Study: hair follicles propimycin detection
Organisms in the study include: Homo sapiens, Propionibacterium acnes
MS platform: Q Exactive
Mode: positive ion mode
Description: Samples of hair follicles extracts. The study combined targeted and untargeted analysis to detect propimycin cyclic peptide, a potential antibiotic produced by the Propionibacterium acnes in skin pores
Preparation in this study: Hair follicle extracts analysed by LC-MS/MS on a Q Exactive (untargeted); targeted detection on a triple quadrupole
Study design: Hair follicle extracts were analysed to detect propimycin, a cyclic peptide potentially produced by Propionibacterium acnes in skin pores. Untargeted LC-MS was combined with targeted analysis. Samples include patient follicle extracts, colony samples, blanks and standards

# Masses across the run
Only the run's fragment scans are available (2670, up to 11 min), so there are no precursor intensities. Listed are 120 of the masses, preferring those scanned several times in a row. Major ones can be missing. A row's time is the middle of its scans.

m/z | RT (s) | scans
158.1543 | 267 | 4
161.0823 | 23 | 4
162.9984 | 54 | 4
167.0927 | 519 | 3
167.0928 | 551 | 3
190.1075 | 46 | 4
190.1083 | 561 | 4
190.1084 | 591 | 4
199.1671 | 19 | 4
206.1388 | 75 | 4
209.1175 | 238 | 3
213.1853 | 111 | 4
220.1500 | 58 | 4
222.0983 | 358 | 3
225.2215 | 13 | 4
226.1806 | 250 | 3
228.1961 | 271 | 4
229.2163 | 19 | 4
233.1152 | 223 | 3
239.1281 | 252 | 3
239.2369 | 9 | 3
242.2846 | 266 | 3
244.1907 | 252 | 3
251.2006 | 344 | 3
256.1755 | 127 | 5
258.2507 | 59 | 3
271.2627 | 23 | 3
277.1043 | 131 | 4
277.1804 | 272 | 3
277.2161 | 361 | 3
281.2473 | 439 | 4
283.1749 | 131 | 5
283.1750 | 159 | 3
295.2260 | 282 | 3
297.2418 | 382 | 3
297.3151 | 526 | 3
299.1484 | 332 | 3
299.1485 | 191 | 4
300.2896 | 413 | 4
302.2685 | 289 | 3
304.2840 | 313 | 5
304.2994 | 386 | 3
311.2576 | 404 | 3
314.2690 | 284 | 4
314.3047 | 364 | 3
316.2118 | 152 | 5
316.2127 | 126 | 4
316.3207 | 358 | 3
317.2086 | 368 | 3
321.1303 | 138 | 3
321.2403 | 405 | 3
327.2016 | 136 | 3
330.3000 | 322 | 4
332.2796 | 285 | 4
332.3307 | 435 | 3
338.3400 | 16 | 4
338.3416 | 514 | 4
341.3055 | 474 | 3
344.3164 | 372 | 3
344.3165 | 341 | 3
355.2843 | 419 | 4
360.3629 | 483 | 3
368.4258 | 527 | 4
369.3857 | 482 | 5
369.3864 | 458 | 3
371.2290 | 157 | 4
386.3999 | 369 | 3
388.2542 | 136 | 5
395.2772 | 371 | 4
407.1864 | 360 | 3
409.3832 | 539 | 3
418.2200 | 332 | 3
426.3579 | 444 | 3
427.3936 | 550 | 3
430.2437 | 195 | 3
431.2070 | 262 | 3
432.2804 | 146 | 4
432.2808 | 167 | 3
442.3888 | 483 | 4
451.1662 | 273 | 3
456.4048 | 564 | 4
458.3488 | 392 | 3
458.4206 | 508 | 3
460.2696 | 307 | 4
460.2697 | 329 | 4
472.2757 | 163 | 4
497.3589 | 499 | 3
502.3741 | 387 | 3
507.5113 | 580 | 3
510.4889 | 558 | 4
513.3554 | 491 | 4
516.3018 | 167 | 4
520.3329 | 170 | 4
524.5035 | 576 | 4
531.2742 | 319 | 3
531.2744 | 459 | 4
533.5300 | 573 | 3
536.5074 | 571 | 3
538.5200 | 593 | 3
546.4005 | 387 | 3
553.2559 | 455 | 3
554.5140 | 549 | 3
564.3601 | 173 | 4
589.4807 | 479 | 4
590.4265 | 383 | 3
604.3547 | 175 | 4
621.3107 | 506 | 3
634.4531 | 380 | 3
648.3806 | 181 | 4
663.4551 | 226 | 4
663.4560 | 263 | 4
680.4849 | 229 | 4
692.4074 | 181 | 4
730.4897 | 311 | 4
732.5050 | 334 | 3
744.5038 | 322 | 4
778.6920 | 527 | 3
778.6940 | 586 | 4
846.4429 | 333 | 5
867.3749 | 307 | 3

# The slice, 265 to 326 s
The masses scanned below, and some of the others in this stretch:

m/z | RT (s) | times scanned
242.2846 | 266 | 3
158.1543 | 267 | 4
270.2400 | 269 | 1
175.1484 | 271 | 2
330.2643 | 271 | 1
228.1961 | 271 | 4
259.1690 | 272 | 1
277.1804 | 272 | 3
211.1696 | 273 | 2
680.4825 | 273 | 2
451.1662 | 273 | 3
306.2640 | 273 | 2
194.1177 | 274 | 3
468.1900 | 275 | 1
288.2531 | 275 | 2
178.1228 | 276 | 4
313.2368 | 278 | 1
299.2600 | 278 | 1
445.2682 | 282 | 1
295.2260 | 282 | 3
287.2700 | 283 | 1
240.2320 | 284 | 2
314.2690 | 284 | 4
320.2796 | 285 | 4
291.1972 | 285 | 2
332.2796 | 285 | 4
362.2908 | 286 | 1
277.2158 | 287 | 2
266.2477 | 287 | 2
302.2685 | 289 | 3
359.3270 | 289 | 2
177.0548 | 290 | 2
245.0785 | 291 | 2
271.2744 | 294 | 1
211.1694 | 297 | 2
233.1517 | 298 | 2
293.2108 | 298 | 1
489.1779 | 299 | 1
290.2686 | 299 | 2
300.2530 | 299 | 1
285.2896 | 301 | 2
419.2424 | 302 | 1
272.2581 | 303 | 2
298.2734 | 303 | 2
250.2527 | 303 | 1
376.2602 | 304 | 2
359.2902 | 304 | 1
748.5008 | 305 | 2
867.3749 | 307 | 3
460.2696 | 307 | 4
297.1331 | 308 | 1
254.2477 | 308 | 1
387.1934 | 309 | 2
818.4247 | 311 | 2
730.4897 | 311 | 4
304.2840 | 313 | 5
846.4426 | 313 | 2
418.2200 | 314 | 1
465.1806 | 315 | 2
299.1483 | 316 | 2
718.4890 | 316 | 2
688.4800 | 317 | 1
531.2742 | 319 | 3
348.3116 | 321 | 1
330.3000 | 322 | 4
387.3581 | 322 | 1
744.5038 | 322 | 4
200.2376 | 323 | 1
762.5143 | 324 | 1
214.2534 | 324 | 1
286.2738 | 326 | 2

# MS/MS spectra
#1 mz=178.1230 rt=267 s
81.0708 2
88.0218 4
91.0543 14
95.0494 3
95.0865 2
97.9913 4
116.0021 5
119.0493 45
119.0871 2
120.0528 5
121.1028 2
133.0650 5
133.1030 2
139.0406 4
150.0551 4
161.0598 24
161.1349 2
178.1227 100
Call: Composition C11H16NO+; not identified further. Estimated probability 1.00.
Peaks:
178.1227 = C11H16NO+ precursor
133.0650 = C9H9O+
119.0493 = C8H7O+
95.0865 = C7H11+
95.0494 = C6H7O+
91.0543 = C7H7+
81.0708 = C6H9+

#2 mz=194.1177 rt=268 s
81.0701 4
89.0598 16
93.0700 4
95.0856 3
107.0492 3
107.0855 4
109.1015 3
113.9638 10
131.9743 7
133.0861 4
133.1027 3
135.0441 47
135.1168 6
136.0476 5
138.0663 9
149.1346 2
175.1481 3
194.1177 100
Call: Composition C11H16NO2+; not identified further. Estimated probability 0.99.
Peaks:
194.1177 = C11H16NO2+ precursor
135.0441 = C8H7O2+
109.1015 = C8H13+
107.0855 = C8H11+
107.0492 = C7H7O+
95.0856 = C7H11+
93.0700 = C7H9+
81.0701 = C6H9+

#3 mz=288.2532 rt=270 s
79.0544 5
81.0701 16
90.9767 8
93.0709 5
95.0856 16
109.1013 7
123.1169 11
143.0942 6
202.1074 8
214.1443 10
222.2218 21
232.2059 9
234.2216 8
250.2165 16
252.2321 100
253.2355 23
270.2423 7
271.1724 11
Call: Ion C16H34NO3+, likely [M+H]+ of C16H33NO3; structure open. Estimated probability 0.97.
Peaks:
270.2423 = C16H32NO2+
252.2321 = C16H30NO+
234.2216 = C16H28N+
222.2218 = C15H28N+
109.1013 = C8H13+
95.0856 = C7H11+
81.0701 = C6H9+
79.0544 = C6H7+

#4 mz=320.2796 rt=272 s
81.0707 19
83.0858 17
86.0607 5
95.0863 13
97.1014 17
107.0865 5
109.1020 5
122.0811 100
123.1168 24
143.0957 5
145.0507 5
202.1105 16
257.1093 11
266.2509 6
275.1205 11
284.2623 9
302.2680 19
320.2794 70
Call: Ion formula probably C17H38NO4+. Estimated probability 0.70.
Peaks:
320.2794 = C17H38NO4+ precursor
302.2680 = C17H36NO3+
122.0811 = C4H12NO3+
109.1020 = C8H13+
107.0865 = C8H11+
97.1014 = C7H13+
95.0863 = C7H11+
86.0607 = C4H8NO+
83.0858 = C6H11+
81.0707 = C6H9+

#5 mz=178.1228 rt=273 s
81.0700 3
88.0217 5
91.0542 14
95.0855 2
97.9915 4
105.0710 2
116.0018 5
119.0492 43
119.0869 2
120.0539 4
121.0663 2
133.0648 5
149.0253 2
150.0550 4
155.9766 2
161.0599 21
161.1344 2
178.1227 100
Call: Composition C11H16NO+; not identified further. May be an in-source fragment. Estimated probability 1.00.
Peaks:
178.1227 = C11H16NO+ precursor
133.0648 = C9H9O+
119.0492 = C8H7O+
95.0855 = C7H11+
91.0542 = C7H7+
81.0700 = C6H9+

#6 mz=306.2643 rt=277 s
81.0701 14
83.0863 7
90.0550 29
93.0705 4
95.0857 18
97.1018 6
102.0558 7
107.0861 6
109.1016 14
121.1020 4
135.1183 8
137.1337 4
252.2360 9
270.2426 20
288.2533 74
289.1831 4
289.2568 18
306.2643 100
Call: Ion C16H36NO4+, likely [M+H]+ of C16H35NO4; structure open. Estimated probability 0.77.
Peaks:
306.2643 = C16H36NO4+ precursor
288.2533 = C16H34NO3+
270.2426 = C16H32NO2+
109.1016 = C8H13+
107.0861 = C8H11+
102.0558 = C4H8NO2+
97.1018 = C7H13+
95.0857 = C7H11+
93.0705 = C7H9+
90.0550 = C3H8NO2+
83.0863 = C6H11+
81.0701 = C6H9+

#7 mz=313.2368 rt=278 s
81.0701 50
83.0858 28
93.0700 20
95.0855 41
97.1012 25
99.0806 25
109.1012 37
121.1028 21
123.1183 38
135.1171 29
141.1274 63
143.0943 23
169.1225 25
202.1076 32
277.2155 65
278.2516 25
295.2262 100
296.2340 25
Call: Formula C18H32O4 ([M+H]+), rings plus double bonds: 3. No structure assigned.
Peaks:
295.2262 = C18H31O3+
277.2155 = C18H29O2+
169.1225 = C10H17O2+
141.1274 = C9H17O+
109.1012 = C8H13+
99.0806 = C6H11O+
97.1012 = C7H13+
95.0855 = C7H11+
93.0700 = C7H9+
83.0858 = C6H11+
81.0701 = C6H9+

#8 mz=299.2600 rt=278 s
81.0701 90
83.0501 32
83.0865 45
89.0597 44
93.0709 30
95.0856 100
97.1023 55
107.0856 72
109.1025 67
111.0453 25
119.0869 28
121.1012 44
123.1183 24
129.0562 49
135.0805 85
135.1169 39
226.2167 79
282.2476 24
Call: Ion formula probably C18H35O3+. Estimated probability 0.69.
Peaks:
135.0805 = C9H11O+
107.0856 = C8H11+
95.0856 = C7H11+
83.0865 = C6H11+
83.0501 = C5H7O+
81.0701 = C6H9+

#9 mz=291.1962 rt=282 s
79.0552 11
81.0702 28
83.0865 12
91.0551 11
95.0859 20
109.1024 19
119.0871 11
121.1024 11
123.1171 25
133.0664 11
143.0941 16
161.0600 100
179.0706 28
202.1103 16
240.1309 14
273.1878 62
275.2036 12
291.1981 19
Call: Composition C18H27O3+; not identified further. Estimated probability 0.99.
Peaks:
291.1981 = C18H27O3+ precursor
179.0706 = C10H11O3+
161.0600 = C10H9O2+
95.0859 = C7H11+
91.0551 = C7H7+
83.0865 = C6H11+
81.0702 = C6H9+
79.0552 = C6H7+
Structure candidates for C18H26O3 [M+H]+, most likely first:
Octinoxate, CCCCC(CC)COC(=O)C=Cc1ccc(OC)cc1: 10%
other: 90%

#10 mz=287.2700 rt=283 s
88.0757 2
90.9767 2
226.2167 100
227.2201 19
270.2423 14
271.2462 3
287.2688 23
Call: Ion C16H35N2O2+, likely [M+H]+ of C16H34N2O2; structure open. Estimated probability 0.99.
Peaks:
287.2688 = C16H35N2O2+ precursor
270.2423 = C16H32NO2+
226.2167 = C14H28NO+
Structure candidates for C16H34N2O2 [M+H]+, most likely first:
N-[2-(2-hydroxyethylamino)ethyl]dodecanamide, CCCCCCCCCCCC(=O)NCCNCCO: 47%
N-(2-aminoethyl)-N-(2-hydroxyethyl)dodecanamide, CCCCCCCCCCCC(=O)N(CCN)CCO: 5%
other: 48%

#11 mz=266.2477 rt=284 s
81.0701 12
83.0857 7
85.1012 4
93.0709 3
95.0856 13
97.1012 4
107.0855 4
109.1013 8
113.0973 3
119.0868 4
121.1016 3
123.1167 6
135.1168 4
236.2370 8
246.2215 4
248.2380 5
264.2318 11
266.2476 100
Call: Ion formula probably C17H32NO+. Estimated probability 0.89.
Peaks:
266.2476 = C17H32NO+ precursor
248.2380 = C17H30N+
236.2370 = C16H30N+
109.1013 = C8H13+
107.0855 = C8H11+
97.1012 = C7H13+
95.0856 = C7H11+
93.0709 = C7H9+
85.1012 = C6H13+
83.0857 = C6H11+
81.0701 = C6H9+

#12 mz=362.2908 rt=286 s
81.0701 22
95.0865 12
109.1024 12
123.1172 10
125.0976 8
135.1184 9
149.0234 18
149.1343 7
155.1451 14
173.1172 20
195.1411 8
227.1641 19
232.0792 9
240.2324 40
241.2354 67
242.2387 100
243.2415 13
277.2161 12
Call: Low-mass fragments fit 95.0865 C7H11+, 81.0701 C6H9+.

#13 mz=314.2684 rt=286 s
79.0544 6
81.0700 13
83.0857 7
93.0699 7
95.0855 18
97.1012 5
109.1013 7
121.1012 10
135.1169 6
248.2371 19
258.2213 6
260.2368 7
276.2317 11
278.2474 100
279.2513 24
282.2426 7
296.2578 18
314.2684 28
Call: Composition C18H36NO3+; not identified further. Estimated probability 0.99.
Peaks:
314.2684 = C18H36NO3+ precursor
296.2578 = C18H34NO2+
282.2426 = C17H32NO2+
278.2474 = C18H32NO+
260.2368 = C18H30N+
248.2371 = C17H30N+
109.1013 = C8H13+
97.1012 = C7H13+
95.0855 = C7H11+
93.0699 = C7H9+
83.0857 = C6H11+
81.0700 = C6H9+
79.0544 = C6H7+

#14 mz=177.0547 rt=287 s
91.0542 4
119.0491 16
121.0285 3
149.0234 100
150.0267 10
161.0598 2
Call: Composition C10H9O3+; not identified further. Estimated probability 0.96.
Peaks:
149.0234 = C8H5O3+
119.0491 = C8H7O+
91.0542 = C7H7+

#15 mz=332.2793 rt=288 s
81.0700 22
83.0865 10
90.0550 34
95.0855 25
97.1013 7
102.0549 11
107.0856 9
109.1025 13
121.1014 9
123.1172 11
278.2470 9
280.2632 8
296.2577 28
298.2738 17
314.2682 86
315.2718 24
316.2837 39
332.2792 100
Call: Composition C18H38NO4+; not identified further. Estimated probability 0.99.
Peaks:
332.2792 = C18H38NO4+ precursor
314.2682 = C18H36NO3+
296.2577 = C18H34NO2+
278.2470 = C18H32NO+
107.0856 = C8H11+
102.0549 = C4H8NO2+
97.1013 = C7H13+
95.0855 = C7H11+
90.0550 = C3H8NO2+
83.0865 = C6H11+
81.0700 = C6H9+

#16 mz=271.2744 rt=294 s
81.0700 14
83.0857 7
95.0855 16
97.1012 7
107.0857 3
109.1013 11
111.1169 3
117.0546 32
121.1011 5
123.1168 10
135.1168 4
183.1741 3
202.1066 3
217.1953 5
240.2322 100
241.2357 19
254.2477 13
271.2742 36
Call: Ion C16H35N2O+, likely [M+H]+ of C16H34N2O; structure open. Estimated probability 0.95.
Peaks:
271.2742 = C16H35N2O+ precursor
254.2477 = C16H32NO+
240.2322 = C15H30NO+
109.1013 = C8H13+
97.1012 = C7H13+
95.0855 = C7H11+
83.0857 = C6H11+
81.0700 = C6H9+
Structure candidates for C16H34N2O [M+H]+, most likely first:
N-[3-(methylamino)propyl]dodecanamide, CCCCCCCCCCCC(=O)NCCCNC: 25%
other: 75%

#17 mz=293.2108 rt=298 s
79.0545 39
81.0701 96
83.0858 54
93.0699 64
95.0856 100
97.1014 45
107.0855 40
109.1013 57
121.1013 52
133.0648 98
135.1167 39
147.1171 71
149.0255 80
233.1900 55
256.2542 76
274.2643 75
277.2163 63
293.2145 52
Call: Composition C18H29O3+; not identified further. Estimated probability 0.99.
Peaks:
293.2145 = C18H29O3+ precursor
233.1900 = C16H25O+
147.1171 = C11H15+
133.0648 = C9H9O+
109.1013 = C8H13+
107.0855 = C8H11+
97.1014 = C7H13+
95.0856 = C7H11+
93.0699 = C7H9+
83.0858 = C6H11+
81.0701 = C6H9+
79.0545 = C6H7+

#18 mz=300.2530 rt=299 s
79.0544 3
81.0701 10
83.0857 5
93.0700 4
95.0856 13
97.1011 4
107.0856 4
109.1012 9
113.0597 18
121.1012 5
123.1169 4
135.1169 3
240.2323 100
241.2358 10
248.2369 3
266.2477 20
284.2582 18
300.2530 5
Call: Composition C17H34NO3+; not identified further. Estimated probability 0.98.
Peaks:
300.2530 = C17H34NO3+ precursor
240.2323 = C15H30NO+
113.0597 = C6H9O2+
109.1012 = C8H13+
107.0856 = C8H11+
95.0856 = C7H11+
93.0700 = C7H9+
83.0857 = C6H11+
81.0701 = C6H9+

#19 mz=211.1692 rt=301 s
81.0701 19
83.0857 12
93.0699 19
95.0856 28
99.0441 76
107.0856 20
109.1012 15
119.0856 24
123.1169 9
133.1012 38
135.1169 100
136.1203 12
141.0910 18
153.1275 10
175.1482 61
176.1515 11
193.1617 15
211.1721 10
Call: Ion C13H23O2+, likely [M+H]+ of C13H22O2; structure open. Estimated probability 0.94.
Peaks:
175.1482 = C13H19+
153.1275 = C10H17O+
141.0910 = C8H13O2+
133.1012 = C10H13+
109.1012 = C8H13+
107.0856 = C8H11+
99.0441 = C5H7O2+
95.0856 = C7H11+
93.0699 = C7H9+
83.0857 = C6H11+
81.0701 = C6H9+

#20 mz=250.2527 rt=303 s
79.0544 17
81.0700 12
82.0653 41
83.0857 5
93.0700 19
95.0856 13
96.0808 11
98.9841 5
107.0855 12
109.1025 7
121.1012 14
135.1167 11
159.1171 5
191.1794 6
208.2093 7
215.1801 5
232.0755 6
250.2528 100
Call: Composition C17H32N+; not identified further. Estimated probability 0.99.
Peaks:
250.2528 = C17H32N+ precursor
191.1794 = C14H23+
107.0855 = C8H11+
96.0808 = C6H10N+
95.0856 = C7H11+
93.0700 = C7H9+
83.0857 = C6H11+
82.0653 = C5H8N+
81.0700 = C6H9+
79.0544 = C6H7+

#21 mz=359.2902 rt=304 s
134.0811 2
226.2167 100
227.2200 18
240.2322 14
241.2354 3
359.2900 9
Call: Ion C19H39N2O4+, likely [M+H]+ of C19H38N2O4; structure open. Estimated probability 0.73.
Peaks:
359.2900 = C19H39N2O4+ precursor
240.2322 = C15H30NO+
226.2167 = C14H28NO+
Structure candidates for C19H38N2O4 [M+H]+, most likely first:
CCCCCCCCCCCC(=O)NCCN(CCO)C(C)C(=O)O: 14%
CCCCCCCCCCCC(=O)NCCN(CCO)CCC(=O)O: 11%
other: 75%

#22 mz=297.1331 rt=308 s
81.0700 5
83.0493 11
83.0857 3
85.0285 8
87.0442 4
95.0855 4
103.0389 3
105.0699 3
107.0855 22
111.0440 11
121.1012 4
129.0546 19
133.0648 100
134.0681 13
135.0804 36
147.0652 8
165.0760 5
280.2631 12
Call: Ion formula probably C15H21O6+. Estimated probability 0.66.
Peaks:
165.0760 = C6H13O5+
147.0652 = C6H11O4+
135.0804 = C9H11O+
133.0648 = C9H9O+
129.0546 = C6H9O3+
111.0440 = C6H7O2+
107.0855 = C8H11+
95.0855 = C7H11+
85.0285 = C4H5O2+
83.0493 = C5H7O+
81.0700 = C6H9+

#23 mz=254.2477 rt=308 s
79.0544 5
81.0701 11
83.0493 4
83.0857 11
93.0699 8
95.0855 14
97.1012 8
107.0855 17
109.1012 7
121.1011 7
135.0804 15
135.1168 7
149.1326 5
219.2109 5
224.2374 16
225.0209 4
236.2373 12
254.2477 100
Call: Composition C16H32NO+; not identified further. Estimated probability 0.98.
Peaks:
254.2477 = C16H32NO+ precursor
236.2373 = C16H30N+
224.2374 = C15H30N+
219.2109 = C16H27+
109.1012 = C8H13+
107.0855 = C8H11+
97.1012 = C7H13+
95.0855 = C7H11+
93.0699 = C7H9+
83.0857 = C6H11+
83.0493 = C5H7O+
81.0701 = C6H9+
79.0544 = C6H7+

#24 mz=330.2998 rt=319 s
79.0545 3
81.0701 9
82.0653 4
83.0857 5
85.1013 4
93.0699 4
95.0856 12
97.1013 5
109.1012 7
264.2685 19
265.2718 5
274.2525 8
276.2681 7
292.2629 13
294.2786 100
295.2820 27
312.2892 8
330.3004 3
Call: Composition C19H40NO3+; not identified further. Estimated probability 0.96.
Peaks:
330.3004 = C19H40NO3+ precursor
312.2892 = C19H38NO2+
294.2786 = C19H36NO+
276.2681 = C19H34N+
264.2685 = C18H34N+
109.1012 = C8H13+
97.1013 = C7H13+
95.0856 = C7H11+
85.1013 = C6H13+
83.0857 = C6H11+
82.0653 = C5H8N+
81.0701 = C6H9+

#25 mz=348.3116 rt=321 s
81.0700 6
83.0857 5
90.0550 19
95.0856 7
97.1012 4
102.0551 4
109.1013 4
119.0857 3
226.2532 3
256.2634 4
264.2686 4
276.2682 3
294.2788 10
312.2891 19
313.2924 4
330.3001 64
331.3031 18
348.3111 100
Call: Ion formula probably C19H42NO4+. Estimated probability 0.85.
Peaks:
348.3111 = C19H42NO4+ precursor
330.3001 = C19H40NO3+
312.2891 = C19H38NO2+
294.2788 = C19H36NO+
276.2682 = C19H34N+
264.2686 = C18H34N+
256.2634 = C16H34NO+
119.0857 = C9H11+
109.1013 = C8H13+
102.0551 = C4H8NO2+
97.1012 = C7H13+
95.0856 = C7H11+
90.0550 = C3H8NO2+
83.0857 = C6H11+
81.0700 = C6H9+

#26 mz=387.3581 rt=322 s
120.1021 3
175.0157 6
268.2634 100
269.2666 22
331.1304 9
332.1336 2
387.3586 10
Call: [M]+ of C22H47N2O3; probably CCCCCCCCCCCCCC(=O)NCCC[N+](C)(C)CC(O)CO or a near isomer. Estimated probability 0.78. Class: Fatty Acyls.
Peaks:
387.3586 = C22H47N2O3+ precursor
268.2634 = C17H34NO+

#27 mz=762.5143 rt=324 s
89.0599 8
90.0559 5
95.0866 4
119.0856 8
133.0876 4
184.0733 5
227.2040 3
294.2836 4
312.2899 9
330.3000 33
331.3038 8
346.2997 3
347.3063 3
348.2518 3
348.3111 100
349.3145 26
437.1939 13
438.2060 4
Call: Low-mass fragments fit 119.0856 C9H11+, 89.0599 C4H9O2+.

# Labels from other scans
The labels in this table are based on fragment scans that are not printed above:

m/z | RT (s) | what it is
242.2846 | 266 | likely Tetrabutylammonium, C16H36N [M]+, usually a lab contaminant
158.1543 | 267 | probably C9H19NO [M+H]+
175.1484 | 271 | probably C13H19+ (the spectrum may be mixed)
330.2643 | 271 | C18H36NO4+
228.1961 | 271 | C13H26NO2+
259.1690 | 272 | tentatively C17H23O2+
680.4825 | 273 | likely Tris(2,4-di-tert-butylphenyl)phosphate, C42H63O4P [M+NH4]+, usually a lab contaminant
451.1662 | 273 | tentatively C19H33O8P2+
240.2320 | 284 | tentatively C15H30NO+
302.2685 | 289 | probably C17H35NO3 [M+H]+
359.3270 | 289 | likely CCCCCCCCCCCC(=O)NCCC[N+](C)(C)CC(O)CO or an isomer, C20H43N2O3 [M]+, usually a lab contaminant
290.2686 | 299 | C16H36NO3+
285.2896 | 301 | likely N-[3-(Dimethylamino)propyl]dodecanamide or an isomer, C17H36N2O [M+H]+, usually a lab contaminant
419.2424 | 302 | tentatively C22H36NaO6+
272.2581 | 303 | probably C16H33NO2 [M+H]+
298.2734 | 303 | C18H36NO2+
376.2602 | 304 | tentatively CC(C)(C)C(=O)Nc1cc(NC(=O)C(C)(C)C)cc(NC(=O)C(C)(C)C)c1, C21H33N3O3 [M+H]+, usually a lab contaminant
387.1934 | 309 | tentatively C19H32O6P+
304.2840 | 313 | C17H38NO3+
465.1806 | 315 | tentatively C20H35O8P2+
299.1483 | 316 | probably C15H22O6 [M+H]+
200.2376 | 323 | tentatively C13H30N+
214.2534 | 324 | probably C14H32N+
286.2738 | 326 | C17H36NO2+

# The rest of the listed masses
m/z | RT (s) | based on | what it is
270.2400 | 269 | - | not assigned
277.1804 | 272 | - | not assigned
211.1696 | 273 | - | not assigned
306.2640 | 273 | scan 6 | probably C16H35NO4 [M+H]+
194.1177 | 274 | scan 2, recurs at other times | C11H16NO2+ (perhaps background, or a peak's tail)
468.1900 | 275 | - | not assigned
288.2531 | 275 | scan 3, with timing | probably [M+H-H2O]+ of the molecule that gives 306.2640 (C16H35NO4)
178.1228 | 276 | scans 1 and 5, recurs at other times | C11H16NO+ (perhaps background, or a peak's tail)
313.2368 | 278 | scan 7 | probably C18H32O4 [M+H]+
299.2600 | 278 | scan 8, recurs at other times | tentatively C18H35O3+ (perhaps background, or a peak's tail)
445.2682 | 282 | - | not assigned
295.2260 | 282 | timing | probably [M+H-H2O]+ of the molecule that gives 313.2368 (C18H32O4)
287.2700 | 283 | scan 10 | probably C16H34N2O2 [M+H]+
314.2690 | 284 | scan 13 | C18H36NO3+
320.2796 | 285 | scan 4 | tentatively C17H38NO4+
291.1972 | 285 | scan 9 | C18H27O3+
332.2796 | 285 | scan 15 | C18H38NO4+
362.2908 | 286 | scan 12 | not assigned
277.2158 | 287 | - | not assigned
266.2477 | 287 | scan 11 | tentatively C17H32NO+
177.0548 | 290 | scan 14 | C10H9O3+
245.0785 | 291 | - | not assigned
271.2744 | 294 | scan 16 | probably C16H34N2O [M+H]+
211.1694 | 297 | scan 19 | probably C13H22O2 [M+H]+
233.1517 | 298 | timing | probably [M+Na]+ of the molecule that gives 211.1694 (C13H22O2)
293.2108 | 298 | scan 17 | C18H29O3+
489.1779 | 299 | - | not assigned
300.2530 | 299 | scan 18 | C17H34NO3+
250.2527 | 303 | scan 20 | C17H32N+
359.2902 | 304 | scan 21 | probably C19H38N2O4 [M+H]+
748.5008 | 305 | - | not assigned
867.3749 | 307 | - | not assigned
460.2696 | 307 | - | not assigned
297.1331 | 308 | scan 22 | tentatively C15H21O6+
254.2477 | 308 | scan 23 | C16H32NO+
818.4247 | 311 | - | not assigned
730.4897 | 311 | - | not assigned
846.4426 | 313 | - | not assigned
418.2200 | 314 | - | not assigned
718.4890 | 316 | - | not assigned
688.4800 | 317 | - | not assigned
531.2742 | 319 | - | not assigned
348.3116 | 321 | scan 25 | tentatively C19H42NO4+
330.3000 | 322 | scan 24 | C19H40NO3+
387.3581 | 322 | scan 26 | likely CCCCCCCCCCCCCC(=O)NCCC[N+](C)(C)CC(O)CO or an isomer, C22H47N2O3 [M]+, usually a lab contaminant
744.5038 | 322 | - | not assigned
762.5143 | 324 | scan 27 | not assigned

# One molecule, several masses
- At 273 s, 2 masses probably come from one molecule, C16H35NO4: 306.2640 [M+H]+ and 288.2531 [M+H-H2O]+.
- At 278 s, 2 masses probably come from one molecule, C18H32O4: 313.2368 [M+H]+ and 295.2260 [M+H-H2O]+.
- At 297 s, 2 masses probably come from one molecule, C13H22O2: 211.1694 [M+H]+ and 233.1517 [M+Na]+.